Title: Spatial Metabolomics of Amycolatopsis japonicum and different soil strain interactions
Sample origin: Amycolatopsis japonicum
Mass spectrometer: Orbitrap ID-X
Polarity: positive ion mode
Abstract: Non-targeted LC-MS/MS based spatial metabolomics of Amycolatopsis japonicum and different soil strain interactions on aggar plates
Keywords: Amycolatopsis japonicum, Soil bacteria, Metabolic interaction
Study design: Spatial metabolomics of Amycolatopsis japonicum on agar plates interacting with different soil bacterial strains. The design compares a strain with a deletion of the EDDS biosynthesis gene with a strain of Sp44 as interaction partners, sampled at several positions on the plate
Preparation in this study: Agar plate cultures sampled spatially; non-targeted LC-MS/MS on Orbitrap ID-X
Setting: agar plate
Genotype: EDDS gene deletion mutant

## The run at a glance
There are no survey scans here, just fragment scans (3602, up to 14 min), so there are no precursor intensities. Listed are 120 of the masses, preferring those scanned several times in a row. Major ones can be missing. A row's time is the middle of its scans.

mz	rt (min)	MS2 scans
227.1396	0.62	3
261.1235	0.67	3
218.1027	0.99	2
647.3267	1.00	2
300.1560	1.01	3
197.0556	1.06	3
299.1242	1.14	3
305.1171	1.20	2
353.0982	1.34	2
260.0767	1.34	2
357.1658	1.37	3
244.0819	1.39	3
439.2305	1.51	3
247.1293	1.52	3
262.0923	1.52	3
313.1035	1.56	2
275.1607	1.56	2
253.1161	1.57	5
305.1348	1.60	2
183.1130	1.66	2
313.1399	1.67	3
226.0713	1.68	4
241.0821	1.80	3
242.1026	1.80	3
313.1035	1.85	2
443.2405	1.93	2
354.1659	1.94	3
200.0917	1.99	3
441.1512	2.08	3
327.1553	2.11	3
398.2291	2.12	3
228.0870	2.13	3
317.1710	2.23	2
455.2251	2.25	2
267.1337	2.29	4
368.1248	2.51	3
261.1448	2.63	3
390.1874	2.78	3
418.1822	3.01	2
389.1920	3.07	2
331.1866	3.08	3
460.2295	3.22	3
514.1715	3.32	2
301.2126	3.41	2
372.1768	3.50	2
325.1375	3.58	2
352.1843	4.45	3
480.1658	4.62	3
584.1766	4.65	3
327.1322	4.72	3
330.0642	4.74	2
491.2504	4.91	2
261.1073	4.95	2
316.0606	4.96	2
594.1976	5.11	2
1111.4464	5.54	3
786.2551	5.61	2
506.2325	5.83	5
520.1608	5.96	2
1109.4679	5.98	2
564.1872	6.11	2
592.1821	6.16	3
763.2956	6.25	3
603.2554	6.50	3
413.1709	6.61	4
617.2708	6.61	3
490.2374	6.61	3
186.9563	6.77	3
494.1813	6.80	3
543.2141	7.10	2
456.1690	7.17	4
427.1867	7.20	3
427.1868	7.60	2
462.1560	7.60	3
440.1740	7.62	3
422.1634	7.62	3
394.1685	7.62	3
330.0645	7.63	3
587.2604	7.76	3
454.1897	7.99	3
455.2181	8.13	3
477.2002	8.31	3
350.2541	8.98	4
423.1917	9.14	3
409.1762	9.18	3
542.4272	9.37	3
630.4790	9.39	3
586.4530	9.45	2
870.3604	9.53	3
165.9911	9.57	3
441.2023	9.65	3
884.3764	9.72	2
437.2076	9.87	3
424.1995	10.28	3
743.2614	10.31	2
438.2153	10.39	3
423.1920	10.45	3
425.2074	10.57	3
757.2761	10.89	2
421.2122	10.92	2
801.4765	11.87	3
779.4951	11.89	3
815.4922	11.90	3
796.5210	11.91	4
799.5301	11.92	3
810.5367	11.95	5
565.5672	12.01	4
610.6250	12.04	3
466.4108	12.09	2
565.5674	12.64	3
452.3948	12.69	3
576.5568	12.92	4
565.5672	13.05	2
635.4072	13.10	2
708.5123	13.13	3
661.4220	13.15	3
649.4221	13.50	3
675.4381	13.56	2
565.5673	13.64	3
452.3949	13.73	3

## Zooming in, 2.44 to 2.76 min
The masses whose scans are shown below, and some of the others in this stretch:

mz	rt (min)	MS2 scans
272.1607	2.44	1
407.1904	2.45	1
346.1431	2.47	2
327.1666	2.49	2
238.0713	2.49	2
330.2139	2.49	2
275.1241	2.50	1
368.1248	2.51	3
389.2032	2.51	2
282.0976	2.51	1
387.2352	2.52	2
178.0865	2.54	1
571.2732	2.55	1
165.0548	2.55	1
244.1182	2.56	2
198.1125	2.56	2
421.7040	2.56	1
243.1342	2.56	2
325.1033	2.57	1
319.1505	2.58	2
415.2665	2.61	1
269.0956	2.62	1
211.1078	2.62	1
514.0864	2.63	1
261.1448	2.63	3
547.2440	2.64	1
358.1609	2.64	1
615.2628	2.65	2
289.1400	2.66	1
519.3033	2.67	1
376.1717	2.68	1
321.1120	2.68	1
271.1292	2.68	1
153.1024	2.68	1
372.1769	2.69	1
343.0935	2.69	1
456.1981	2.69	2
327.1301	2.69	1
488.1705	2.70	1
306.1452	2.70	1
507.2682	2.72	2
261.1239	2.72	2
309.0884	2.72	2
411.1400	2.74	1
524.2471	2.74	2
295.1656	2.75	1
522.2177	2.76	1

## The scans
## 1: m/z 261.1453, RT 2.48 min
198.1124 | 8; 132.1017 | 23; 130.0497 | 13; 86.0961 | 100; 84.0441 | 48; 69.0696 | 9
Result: Putatively gamma-Glutamylleucine (C11H20N2O5, [M+H]+): CC(C)CC(NC(=O)CCC(N)C(=O)O)C(=O)O Stereochemistry is not determined. Class: Organic acids and derivatives / Carboxylic acids and derivatives.
Assigned peaks: m/z 198.1124 C10H16NO3+ loss of CH5NO2; m/z 132.1017 C6H14NO2+; m/z 130.0497 C5H8NO3+; m/z 86.0961 C5H12N+; m/z 84.0441 C4H6NO+

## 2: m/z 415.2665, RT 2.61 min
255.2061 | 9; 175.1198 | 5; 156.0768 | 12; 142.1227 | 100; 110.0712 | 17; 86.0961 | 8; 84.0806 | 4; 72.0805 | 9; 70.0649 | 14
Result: Low-mass fragments fit 156.0768 C6H10N3O2+, 142.1227 C8H16NO+, 110.0712 C5H8N3+, 86.0961 C5H12N+, 72.0805 C4H10N+, 70.0649 C4H8N+. Ranked ion formulas (unconfirmed): C18H35N6O5+ 0.23.

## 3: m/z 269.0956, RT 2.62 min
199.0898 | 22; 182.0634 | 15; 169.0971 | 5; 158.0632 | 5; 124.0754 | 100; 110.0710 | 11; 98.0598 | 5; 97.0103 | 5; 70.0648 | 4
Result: The ion is C12H17N2O3S+. Estimated probability 0.94.
Assigned peaks: m/z 199.0898 C9H15N2OS+ loss of C3H2O2; m/z 182.0634 C9H12NOS+ loss of C3H5NO2; m/z 169.0971 C8H13N2O2+ loss of C4H4OS; m/z 158.0632 C7H12NOS+; m/z 124.0754 C7H10NO+; m/z 98.0598 C5H8NO+; m/z 97.0103 C5H5S+; m/z 70.0648 C4H8N+

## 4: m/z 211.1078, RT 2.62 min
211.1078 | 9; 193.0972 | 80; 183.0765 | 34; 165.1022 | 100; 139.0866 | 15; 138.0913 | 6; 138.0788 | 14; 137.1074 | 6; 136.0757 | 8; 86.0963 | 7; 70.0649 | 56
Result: C10H15N2O3+; most likely C10H14N2O3 as [M+H]+. No structure assigned. Estimated probability 0.93. Class: Carboxylic acids and derivatives.
Chance of each structure for C10H14N2O3 [M+H]+: Pelopurin A, O=C1C2CCCN2C(=O)C2(O)CCCN12, p=31%; C=CCC1C(=O)N2CCCC2C(=O)N1O, p=10%; Cyclic-Pro-hyp, O=C1C2CC(O)CN2C(=O)C2CCCN12, p=4%; not listed, p=55%
Assigned peaks: m/z 211.1078 C10H15N2O3+ precursor; m/z 193.0972 C10H13N2O2+ loss of H2O; m/z 183.0765 C8H11N2O3+ loss of C2H4; m/z 165.1022 C9H13N2O+ loss of CH2O2; m/z 139.0866 C7H11N2O+ loss of C3H4O2; m/z 138.0913 C8H12NO+ loss of C2H3NO2; m/z 138.0788 C7H10N2O+•; m/z 137.1074 C8H13N2+ loss of C2H2O3; m/z 136.0757 C8H10NO+ loss of C2H5NO2; m/z 86.0963 C5H12N+; m/z 70.0649 C4H8N+

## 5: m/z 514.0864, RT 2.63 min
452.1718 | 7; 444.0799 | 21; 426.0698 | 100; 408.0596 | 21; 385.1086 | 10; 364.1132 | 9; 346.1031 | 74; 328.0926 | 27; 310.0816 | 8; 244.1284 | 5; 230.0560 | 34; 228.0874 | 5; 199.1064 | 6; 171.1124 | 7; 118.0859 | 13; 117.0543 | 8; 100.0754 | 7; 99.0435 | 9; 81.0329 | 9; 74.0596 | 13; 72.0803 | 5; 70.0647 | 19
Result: C19H21N3O12P+; most likely C19H20N3O12P as [M+H]+. No structure assigned. Estimated probability 0.87.
Chance of each structure: C=C(OP(=O)(O)OCC(O)C(O)C(O)Cn1c2nc(=O)[nH]c(=O)c-2cc2ccc(O)cc21)C(=O)O as [M+H]+, p=17%; O=C(O)C(O)COP(=O)(O)OCC(O)C(O)C(O)Cn1c2cc(=O)ccc-2cc2c(=O)[nH]c(=O)[nH]c21 as [M+H-H2O]+, p=7%; not listed, p=76%
Assigned peaks: m/z 444.0799 C16H19N3O10P+ loss of C3H2O2; m/z 426.0698 C16H17N3O9P+ loss of C3H4O3; m/z 408.0596 C16H15N3O8P+; m/z 364.1132 C16H18N3O7+; m/z 346.1031 C16H16N3O6+; m/z 328.0926 C16H14N3O5+; m/z 310.0816 C16H12N3O4+; m/z 230.0560 C11H8N3O3+; m/z 228.0874 C10H14NO5+; m/z 171.1124 C8H15N2O2+; m/z 118.0859 C5H12NO2+; m/z 117.0543 C5H9O3+; m/z 100.0754 C5H10NO+; m/z 99.0435 C5H7O2+; m/z 81.0329 C5H5O+; m/z 74.0596 C3H8NO+; m/z 72.0803 C4H10N+; m/z 70.0647 C4H8N+

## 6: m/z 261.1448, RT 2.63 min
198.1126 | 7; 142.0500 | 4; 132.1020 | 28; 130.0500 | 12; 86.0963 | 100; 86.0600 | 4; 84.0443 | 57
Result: The ion is C11H21N2O5+. Possibly formed in the source. Estimated probability 1.00.
Assigned peaks: m/z 198.1126 C10H16NO3+ loss of CH5NO2; m/z 142.0500 C6H8NO3+; m/z 132.1020 C6H14NO2+; m/z 130.0500 C5H8NO3+; m/z 86.0963 C5H12N+; m/z 86.0600 C4H8NO+; m/z 84.0443 C4H6NO+

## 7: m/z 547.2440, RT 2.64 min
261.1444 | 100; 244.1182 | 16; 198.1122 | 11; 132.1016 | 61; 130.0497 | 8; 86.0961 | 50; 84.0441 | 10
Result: Ranked ion formulas (unconfirmed): C31H35N2O7+ 0.55; C23H39N4O9S+ 0.11. Top candidate: [M+H]+ of C31H34N2O7. If C31H35N2O7+: assigned product ions: 261.1444 C11H21N2O5+, 244.1182 C11H18NO5+, 198.1122 C10H16NO3+, 132.1016 C6H14NO2+, 130.0497 C5H8NO3+, 86.0961 C5H12N+, 84.0441 C4H6NO+.

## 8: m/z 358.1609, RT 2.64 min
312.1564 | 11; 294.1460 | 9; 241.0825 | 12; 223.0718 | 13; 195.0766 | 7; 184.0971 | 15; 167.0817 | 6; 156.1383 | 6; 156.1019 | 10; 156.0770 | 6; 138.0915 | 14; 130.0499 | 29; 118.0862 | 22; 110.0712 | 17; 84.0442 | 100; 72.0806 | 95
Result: The ion is C15H24N3O7+. Estimated probability 0.99. Class: Carboxylic acids and derivatives.
Assigned peaks: m/z 241.0825 C10H13N2O5+; m/z 223.0718 C10H11N2O4+; m/z 195.0766 C9H11N2O3+; m/z 184.0971 C9H14NO3+; m/z 167.0817 C8H11N2O2+; m/z 156.1383 C9H18NO+; m/z 156.1019 C8H14NO2+; m/z 156.0770 C6H10N3O2+; m/z 138.0915 C8H12NO+; m/z 130.0499 C5H8NO3+; m/z 118.0862 C5H12NO2+; m/z 110.0712 C5H8N3+; m/z 84.0442 C4H6NO+; m/z 72.0806 C4H10N+

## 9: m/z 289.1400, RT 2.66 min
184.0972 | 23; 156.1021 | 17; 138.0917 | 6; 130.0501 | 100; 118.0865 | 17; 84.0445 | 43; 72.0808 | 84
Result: The ion is C12H21N2O6+. Estimated probability 1.00. Class: Carboxylic acids and derivatives.
Assigned peaks: m/z 184.0972 C9H14NO3+; m/z 156.1021 C8H14NO2+; m/z 138.0917 C8H12NO+; m/z 130.0501 C5H8NO3+; m/z 118.0865 C5H12NO2+; m/z 84.0445 C4H6NO+; m/z 72.0808 C4H10N+

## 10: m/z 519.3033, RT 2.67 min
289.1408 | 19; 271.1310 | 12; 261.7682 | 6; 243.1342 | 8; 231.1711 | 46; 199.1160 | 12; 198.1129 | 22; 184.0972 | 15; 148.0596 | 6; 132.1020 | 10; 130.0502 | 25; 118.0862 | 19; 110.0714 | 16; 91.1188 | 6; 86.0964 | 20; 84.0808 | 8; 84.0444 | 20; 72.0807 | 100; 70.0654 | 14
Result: Low-mass fragments fit 132.1020 C6H14NO2+, 130.0502 C5H8NO3+, 118.0862 C5H12NO2+, 110.0714 C5H8N3+, 86.0964 C5H12N+, 84.0808 C5H10N+, 84.0444 C4H6NO+, 72.0807 C4H10N+, 70.0654 C4H8N+.

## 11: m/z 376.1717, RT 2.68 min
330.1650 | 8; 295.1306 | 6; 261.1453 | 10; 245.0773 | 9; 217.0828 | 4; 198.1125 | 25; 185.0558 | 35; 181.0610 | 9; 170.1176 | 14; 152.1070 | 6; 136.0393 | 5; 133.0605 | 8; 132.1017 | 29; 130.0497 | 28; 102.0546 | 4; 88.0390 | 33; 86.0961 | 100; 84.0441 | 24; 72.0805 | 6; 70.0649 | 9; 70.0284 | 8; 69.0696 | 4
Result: C15H26N3O8+; most likely C15H25N3O8 as [M+H]+. No structure assigned. Estimated probability 0.99. Class: Carboxylic acids and derivatives.
Chance of each structure for C15H25N3O8 [M+H]+: CCC(C)C(NC(=O)CCC(NC(=O)C(N)CC(=O)O)C(=O)O)C(=O)O (in silico), p=5%; Asp-Glu-Ile, CCC(C)C(NC(=O)C(CCC(=O)O)NC(=O)C(N)CC(=O)O)C(=O)O, p=5%; not listed, p=90%
Assigned peaks: m/z 330.1650 C14H24N3O6+ loss of CH2O2; m/z 261.1453 C11H21N2O5+; m/z 245.0773 C9H13N2O6+; m/z 217.0828 C8H13N2O5+; m/z 198.1125 C10H16NO3+; m/z 185.0558 C7H9N2O4+; m/z 181.0610 C8H9N2O3+; m/z 170.1176 C9H16NO2+; m/z 152.1070 C9H14NO+; m/z 136.0393 C7H6NO2+; m/z 133.0605 C4H9N2O3+; m/z 132.1017 C6H14NO2+; m/z 130.0497 C5H8NO3+; m/z 102.0546 C4H8NO2+; m/z 88.0390 C3H6NO2+; m/z 86.0961 C5H12N+; m/z 84.0441 C4H6NO+; m/z 72.0805 C4H10N+; m/z 70.0649 C4H8N+; m/z 70.0284 C3H4NO+; m/z 69.0696 C5H9+

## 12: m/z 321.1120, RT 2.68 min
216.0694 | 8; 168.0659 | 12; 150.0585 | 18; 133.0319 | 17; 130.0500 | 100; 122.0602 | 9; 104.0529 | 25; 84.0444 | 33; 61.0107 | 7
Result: C12H21N2O6S+; most likely C12H20N2O6S as [M+H]+. No structure assigned. Estimated probability 1.00. Class: Carboxylic acids and derivatives.
Chance of each structure for C12H20N2O6S [M+H]+: CSCCC(NC(=O)CCC(NC(C)=O)C(=O)O)C(=O)O (in silico), p=22%; not listed, p=78%
Assigned peaks: m/z 216.0694 C9H14NO3S+; m/z 168.0659 C8H10NO3+; m/z 150.0585 C5H12NO2S+; m/z 133.0319 C5H9O2S+; m/z 130.0500 C5H8NO3+; m/z 122.0602 C7H8NO+; m/z 104.0529 C4H10NS+; m/z 84.0444 C4H6NO+; m/z 61.0107 C2H5S+

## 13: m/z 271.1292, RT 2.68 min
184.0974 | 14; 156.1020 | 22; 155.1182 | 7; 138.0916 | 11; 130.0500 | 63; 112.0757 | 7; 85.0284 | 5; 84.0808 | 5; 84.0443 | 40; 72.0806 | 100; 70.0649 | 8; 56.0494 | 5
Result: The ion is C12H19N2O5+. Estimated probability 1.00. Class: Carboxylic acids and derivatives.
Assigned peaks: m/z 184.0974 C9H14NO3+ loss of C3H5NO2; m/z 156.1020 C8H14NO2+; m/z 155.1182 C8H15N2O+; m/z 138.0916 C8H12NO+; m/z 130.0500 C5H8NO3+; m/z 112.0757 C6H10NO+; m/z 85.0284 C4H5O2+; m/z 84.0808 C5H10N+; m/z 84.0443 C4H6NO+; m/z 72.0806 C4H10N+; m/z 70.0649 C4H8N+; m/z 56.0494 C3H6N+

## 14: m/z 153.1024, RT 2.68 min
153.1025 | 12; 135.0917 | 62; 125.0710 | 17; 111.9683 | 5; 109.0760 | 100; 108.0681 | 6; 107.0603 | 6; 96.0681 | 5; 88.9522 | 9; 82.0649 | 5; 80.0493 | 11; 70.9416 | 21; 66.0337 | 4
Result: C8H13N2O+; most likely C8H12N2O as [M+H]+. No structure assigned. Estimated probability 0.86. Class: Diazines.
Assigned peaks: m/z 153.1025 C8H13N2O+ precursor; m/z 135.0917 C8H11N2+ loss of H2O; m/z 125.0710 C6H9N2O+ loss of C2H4; m/z 109.0760 C6H9N2+ loss of C2H4O; m/z 107.0603 C6H7N2+ loss of C2H6O; m/z 82.0649 C5H8N+ loss of C3H5NO; m/z 80.0493 C5H6N+ loss of C3H7NO; m/z 66.0337 C4H4N+ loss of C4H9NO

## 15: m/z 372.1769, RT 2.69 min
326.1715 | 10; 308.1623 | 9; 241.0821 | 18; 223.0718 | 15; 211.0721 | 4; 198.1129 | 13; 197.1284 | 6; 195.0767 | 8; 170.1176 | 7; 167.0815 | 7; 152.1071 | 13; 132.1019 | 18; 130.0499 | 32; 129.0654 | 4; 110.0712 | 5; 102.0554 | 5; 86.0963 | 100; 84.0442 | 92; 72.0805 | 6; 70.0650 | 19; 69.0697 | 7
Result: The ion is C16H26N3O7+. Estimated probability 0.97. Class: Carboxylic acids and derivatives.
Assigned peaks: m/z 326.1715 C15H24N3O5+ loss of CH2O2; m/z 241.0821 C10H13N2O5+; m/z 223.0718 C10H11N2O4+; m/z 211.0721 C9H11N2O4+; m/z 198.1129 C10H16NO3+; m/z 197.1284 C10H17N2O2+; m/z 195.0767 C9H11N2O3+; m/z 170.1176 C9H16NO2+; m/z 167.0815 C8H11N2O2+; m/z 152.1071 C9H14NO+; m/z 132.1019 C6H14NO2+; m/z 130.0499 C5H8NO3+; m/z 129.0654 C5H9N2O2+; m/z 110.0712 C5H8N3+; m/z 102.0554 C4H8NO2+; m/z 86.0963 C5H12N+; m/z 84.0442 C4H6NO+; m/z 72.0805 C4H10N+; m/z 70.0650 C4H8N+; m/z 69.0697 C5H9+

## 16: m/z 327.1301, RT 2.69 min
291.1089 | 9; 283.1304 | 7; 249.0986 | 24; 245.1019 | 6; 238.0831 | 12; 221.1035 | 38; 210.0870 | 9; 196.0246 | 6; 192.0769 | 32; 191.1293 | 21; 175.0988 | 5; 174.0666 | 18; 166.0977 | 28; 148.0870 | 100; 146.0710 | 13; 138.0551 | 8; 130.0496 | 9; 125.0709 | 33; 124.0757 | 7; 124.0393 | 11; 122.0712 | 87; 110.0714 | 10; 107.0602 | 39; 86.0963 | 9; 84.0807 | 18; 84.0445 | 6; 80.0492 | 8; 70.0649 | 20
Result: Best ion formula, uncertain: C13H19N4O6+. Estimated probability 0.65.
Assigned peaks: m/z 291.1089 C13H15N4O4+ loss of 2 H2O; m/z 249.0986 C11H13N4O3+ loss of C2H6O3; m/z 245.1019 C11H17O6+ loss of C2H2N4; m/z 221.1035 C10H13N4O2+; m/z 210.0870 C9H12N3O3+; m/z 196.0246 C8H6NO5+; m/z 192.0769 C9H10N3O2+; m/z 191.1293 C10H15N4+; m/z 174.0666 C9H8N3O+; m/z 166.0977 C8H12N3O+; m/z 148.0870 C8H10N3+; m/z 146.0710 C8H8N3+; m/z 138.0551 C7H8NO2+; m/z 130.0496 C5H8NO3+; m/z 125.0709 C6H9N2O+; m/z 124.0393 C6H6NO2+; m/z 122.0712 C6H8N3+; m/z 110.0714 C5H8N3+; m/z 107.0602 C6H7N2+; m/z 86.0963 C5H12N+; m/z 84.0807 C5H10N+; m/z 84.0445 C4H6NO+; m/z 80.0492 C5H6N+; m/z 70.0649 C4H8N+

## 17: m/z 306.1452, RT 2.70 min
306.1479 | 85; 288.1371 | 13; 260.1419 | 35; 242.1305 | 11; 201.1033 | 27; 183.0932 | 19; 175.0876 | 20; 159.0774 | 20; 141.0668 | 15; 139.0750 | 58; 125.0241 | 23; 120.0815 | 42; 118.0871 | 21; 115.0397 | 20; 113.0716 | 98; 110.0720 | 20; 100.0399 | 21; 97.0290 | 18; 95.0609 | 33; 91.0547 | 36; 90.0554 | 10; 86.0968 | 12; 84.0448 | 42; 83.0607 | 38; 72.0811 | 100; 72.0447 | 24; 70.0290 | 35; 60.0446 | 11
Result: Low-mass fragments fit 95.0609 C5H7N2+, 91.0547 C7H7+, 90.0554 C3H8NO2+, 86.0968 C5H12N+, 84.0448 C4H6NO+, 83.0607 C4H7N2+, 72.0811 C4H10N+, 72.0447 C3H6NO+, 70.0290 C3H4NO+, 60.0446 C2H6NO+.

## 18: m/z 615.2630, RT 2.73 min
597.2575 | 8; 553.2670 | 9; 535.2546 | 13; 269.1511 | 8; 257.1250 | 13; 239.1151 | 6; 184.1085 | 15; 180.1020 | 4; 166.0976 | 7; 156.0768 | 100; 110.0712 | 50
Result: Best ion formula, uncertain: C25H39N6O12+. Estimated probability 0.58.
Assigned peaks: m/z 269.1511 C14H17N6+; m/z 257.1250 C10H17N4O4+; m/z 184.1085 C8H14N3O2+; m/z 180.1020 C10H14NO2+; m/z 166.0976 C8H12N3O+; m/z 156.0768 C6H10N3O2+; m/z 110.0712 C5H8N3+

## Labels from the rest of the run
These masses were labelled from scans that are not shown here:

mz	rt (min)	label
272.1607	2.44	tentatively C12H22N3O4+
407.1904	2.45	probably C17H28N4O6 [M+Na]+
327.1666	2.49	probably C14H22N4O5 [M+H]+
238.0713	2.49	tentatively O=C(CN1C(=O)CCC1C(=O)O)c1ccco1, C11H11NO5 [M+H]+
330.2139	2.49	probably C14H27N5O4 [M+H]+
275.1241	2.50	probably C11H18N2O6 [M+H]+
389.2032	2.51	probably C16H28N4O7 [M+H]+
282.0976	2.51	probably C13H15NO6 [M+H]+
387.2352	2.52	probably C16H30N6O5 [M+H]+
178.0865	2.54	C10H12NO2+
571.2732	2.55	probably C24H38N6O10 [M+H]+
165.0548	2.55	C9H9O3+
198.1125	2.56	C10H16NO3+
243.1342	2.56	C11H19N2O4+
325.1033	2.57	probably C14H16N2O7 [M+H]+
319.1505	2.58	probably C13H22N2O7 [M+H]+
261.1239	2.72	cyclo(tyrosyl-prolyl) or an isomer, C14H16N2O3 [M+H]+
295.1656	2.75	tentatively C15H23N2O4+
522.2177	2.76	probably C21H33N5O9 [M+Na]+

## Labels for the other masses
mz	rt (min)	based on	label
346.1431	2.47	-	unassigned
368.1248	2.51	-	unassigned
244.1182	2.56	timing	probably [M+H-NH3]+ of the molecule that gives 261.1448 (putatively gamma-Glutamylleucine or an isomer)
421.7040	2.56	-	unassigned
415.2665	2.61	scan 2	unassigned
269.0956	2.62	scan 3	C12H17N2O3S+
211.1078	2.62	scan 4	probably C10H14N2O3 [M+H]+
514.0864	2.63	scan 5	probably C19H20N3O12P [M+H]+
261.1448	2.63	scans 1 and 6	putatively gamma-Glutamylleucine or an isomer, C11H20N2O5 [M+H]+
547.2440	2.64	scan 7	unassigned
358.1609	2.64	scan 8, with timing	probably [M+H-H2O]+ of the molecule that gives 376.1717 (C15H25N3O8)
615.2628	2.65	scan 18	tentatively C25H39N6O12+
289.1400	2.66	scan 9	C12H21N2O6+
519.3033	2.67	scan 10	unassigned
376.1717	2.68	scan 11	probably C15H25N3O8 [M+H]+
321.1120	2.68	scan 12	probably C12H20N2O6S [M+H]+
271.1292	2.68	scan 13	C12H19N2O5+
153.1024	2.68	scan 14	probably C8H12N2O [M+H]+
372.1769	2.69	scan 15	C16H26N3O7+
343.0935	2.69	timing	probably [M+Na]+ of the molecule that gives 321.1120 (C12H20N2O6S)
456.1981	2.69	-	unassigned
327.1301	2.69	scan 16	tentatively C13H19N4O6+
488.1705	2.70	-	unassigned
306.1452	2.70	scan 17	unassigned
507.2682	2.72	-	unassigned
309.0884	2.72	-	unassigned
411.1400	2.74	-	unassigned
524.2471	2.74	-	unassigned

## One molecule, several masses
- At 2.63 min, 2 masses probably come from one molecule, putatively gamma-Glutamylleucine or an isomer (C11H20N2O5): 261.1448 [M+H]+ and 244.1182 [M+H-NH3]+.
- At 2.68 min, 2 masses probably come from one molecule, C15H25N3O8: 376.1717 [M+H]+ and 358.1609 [M+H-H2O]+.
- At 2.68 min, 2 masses probably come from one molecule, C12H20N2O6S: 321.1120 [M+H]+ and 343.0935 [M+Na]+.